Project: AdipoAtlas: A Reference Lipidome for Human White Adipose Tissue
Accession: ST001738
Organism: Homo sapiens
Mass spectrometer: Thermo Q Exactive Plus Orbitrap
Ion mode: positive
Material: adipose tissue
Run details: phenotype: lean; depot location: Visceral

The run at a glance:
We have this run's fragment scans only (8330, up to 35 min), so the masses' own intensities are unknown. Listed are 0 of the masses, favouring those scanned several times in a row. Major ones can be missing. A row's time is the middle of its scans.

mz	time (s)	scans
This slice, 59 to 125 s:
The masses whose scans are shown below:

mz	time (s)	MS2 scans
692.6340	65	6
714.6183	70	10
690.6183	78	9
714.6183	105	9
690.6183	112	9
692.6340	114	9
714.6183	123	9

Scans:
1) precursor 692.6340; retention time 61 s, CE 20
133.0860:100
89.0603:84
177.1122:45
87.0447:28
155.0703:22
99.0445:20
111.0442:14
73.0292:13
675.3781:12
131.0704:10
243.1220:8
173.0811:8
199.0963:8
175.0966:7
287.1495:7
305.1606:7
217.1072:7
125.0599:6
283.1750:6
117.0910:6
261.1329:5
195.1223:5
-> Ion formula probably C47H82NO2+. This scan alone may not settle the call. Some main peaks are unassigned, so the spectrum may be mixed.

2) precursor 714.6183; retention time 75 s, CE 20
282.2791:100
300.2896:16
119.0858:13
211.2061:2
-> Ion formula probably C49H80NO2+. This scan alone may not settle the call.

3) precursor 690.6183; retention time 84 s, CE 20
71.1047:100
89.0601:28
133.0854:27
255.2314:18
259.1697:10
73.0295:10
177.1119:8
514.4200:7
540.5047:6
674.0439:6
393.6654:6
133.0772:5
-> Ion formula probably C47H80NO2+. This scan alone may not settle the call. Some main peaks are unassigned, so the spectrum may be mixed.

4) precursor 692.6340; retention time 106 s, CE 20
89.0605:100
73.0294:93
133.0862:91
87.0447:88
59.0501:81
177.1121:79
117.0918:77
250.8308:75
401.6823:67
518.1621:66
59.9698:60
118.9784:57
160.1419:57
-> Ion formula probably C47H82NO2+. This scan alone may not settle the call. Some main peaks are unassigned, so the spectrum may be mixed.

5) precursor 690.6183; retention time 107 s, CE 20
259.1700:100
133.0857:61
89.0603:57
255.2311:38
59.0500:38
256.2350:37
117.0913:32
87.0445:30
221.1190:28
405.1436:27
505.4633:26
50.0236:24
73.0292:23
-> Ion formula probably C47H80NO2+.

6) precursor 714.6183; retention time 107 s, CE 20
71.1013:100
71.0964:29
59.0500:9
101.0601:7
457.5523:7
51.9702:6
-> Ion formula probably C47H81NNaO2+. Another ion of the same compound would help confirm this. Some main peaks are unassigned, so the spectrum may be mixed.

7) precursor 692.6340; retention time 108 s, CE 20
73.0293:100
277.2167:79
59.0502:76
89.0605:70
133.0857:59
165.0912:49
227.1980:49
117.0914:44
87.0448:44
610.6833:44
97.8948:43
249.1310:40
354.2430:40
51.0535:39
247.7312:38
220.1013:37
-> Ion formula probably C47H82NO2+. This scan alone may not settle the call.

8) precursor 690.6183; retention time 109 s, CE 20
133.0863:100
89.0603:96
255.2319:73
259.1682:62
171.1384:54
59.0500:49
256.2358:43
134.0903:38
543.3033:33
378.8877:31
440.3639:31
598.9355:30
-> Ion formula probably C47H80NO2+. This scan alone may not settle the call.
Candidates for C47H76O2 [M+NH4]+, with the chance of each:
- CCC=CCC=CCC=CCC=CCCCCCC(=O)OC1CCC2(C)C(=CCC3C2CCC2(C)C(C(C)CCC(C)C(C)C)CCC32)C1 0.23
- SE 29:1/18:4, CCC=CCC=CCC=CCC=CCCCCC(=O)OC1CCC2(C)C(=CCC3C2CCC2(C)C(C(C)CCC(CC)C(C)C)CCC32)C1 0.08
- other 0.69

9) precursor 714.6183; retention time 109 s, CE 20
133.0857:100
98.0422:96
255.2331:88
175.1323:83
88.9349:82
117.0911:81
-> Ion formula probably C47H81NNaO2+. Another ion of the same compound would help confirm this.

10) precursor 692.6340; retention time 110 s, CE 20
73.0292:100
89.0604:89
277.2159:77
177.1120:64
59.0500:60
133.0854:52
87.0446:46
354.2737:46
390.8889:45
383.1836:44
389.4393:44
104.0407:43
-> Ion formula probably C47H82NO2+.

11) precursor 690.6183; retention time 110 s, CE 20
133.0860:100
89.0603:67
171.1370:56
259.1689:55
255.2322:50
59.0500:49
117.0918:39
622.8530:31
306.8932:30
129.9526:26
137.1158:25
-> Ion formula probably C47H80NO2+.

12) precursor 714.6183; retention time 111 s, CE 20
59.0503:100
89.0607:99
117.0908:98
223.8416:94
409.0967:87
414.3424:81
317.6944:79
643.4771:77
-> Ion formula probably C47H81NNaO2+. Another ion of the same compound would help confirm this. Some main peaks are unassigned, so the spectrum may be mixed.

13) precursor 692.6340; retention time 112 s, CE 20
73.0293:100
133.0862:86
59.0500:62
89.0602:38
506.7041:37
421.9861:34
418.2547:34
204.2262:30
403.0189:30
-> Ion formula probably C47H82NO2+. Some main peaks are unassigned, so the spectrum may be mixed.

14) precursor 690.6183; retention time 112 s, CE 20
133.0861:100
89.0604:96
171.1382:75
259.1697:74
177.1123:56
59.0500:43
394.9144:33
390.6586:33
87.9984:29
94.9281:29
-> Ion formula probably C47H80NO2+. This scan alone may not settle the call.
Candidates for C47H76O2 [M+NH4]+, with the chance of each:
- CCC=CCC=CCC=CCC=CCCCCCC(=O)OC1CCC2(C)C(=CCC3C2CCC2(C)C(C(C)CCC(C)C(C)C)CCC32)C1 0.23
- SE 29:1/18:4, CCC=CCC=CCC=CCC=CCCCCC(=O)OC1CCC2(C)C(=CCC3C2CCC2(C)C(C(C)CCC(CC)C(C)C)CCC32)C1 0.08
- other 0.69

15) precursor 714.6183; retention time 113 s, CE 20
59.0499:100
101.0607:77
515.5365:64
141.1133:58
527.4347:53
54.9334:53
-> Ion formula probably C47H81NNaO2+. Another ion of the same compound would help confirm this.

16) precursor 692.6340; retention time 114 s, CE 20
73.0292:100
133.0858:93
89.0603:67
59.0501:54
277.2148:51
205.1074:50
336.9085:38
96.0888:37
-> Likely formula C47H78O2 ([M+NH4]+, ion C47H82NO2+).

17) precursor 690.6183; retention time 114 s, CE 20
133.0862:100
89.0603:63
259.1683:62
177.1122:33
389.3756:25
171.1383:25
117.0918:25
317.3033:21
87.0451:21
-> Ion formula probably C47H80NO2+.

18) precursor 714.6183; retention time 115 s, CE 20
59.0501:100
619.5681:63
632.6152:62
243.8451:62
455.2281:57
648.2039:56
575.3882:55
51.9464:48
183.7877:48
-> Ion formula probably C47H81NNaO2+. Another ion of the same compound would help confirm this. Some main peaks are unassigned, so the spectrum may be mixed.

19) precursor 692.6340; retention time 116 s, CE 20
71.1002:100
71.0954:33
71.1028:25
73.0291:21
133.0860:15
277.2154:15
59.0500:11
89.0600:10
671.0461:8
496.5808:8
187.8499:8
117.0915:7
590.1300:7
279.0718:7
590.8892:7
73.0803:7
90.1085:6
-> Ion formula probably C47H82NO2+. This scan alone may not settle the call. Some main peaks are unassigned, so the spectrum may be mixed.

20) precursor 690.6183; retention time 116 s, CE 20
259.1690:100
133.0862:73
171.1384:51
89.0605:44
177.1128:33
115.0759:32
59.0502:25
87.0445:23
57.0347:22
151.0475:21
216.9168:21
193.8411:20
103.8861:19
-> Ion formula probably C47H80NO2+.

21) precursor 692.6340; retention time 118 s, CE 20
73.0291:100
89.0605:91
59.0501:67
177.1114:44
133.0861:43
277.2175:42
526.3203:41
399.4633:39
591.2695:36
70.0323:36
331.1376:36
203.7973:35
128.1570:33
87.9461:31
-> Ion formula probably C47H82NO2+. This scan alone may not settle the call.

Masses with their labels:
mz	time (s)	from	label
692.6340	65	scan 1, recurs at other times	tentatively C47H82NO2+ (the spectrum may be mixed) (perhaps background, or a peak's tail)
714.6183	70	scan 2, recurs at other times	tentatively C49H80NO2+ (perhaps background, or a peak's tail)
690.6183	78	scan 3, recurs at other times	tentatively C47H80NO2+ (the spectrum may be mixed) (perhaps background, or a peak's tail)
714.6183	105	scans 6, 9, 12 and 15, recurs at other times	tentatively C47H81NNaO2+ (the spectrum may be mixed) (perhaps background, or a peak's tail)
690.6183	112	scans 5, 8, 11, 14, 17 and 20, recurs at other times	tentatively C47H80NO2+ (perhaps background, or a peak's tail)
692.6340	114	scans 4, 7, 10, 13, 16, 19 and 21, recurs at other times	probably C47H78O2 [M+NH4]+ (perhaps background, or a peak's tail)
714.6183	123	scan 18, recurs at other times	tentatively C47H81NNaO2+ (the spectrum may be mixed) (perhaps background, or a peak's tail)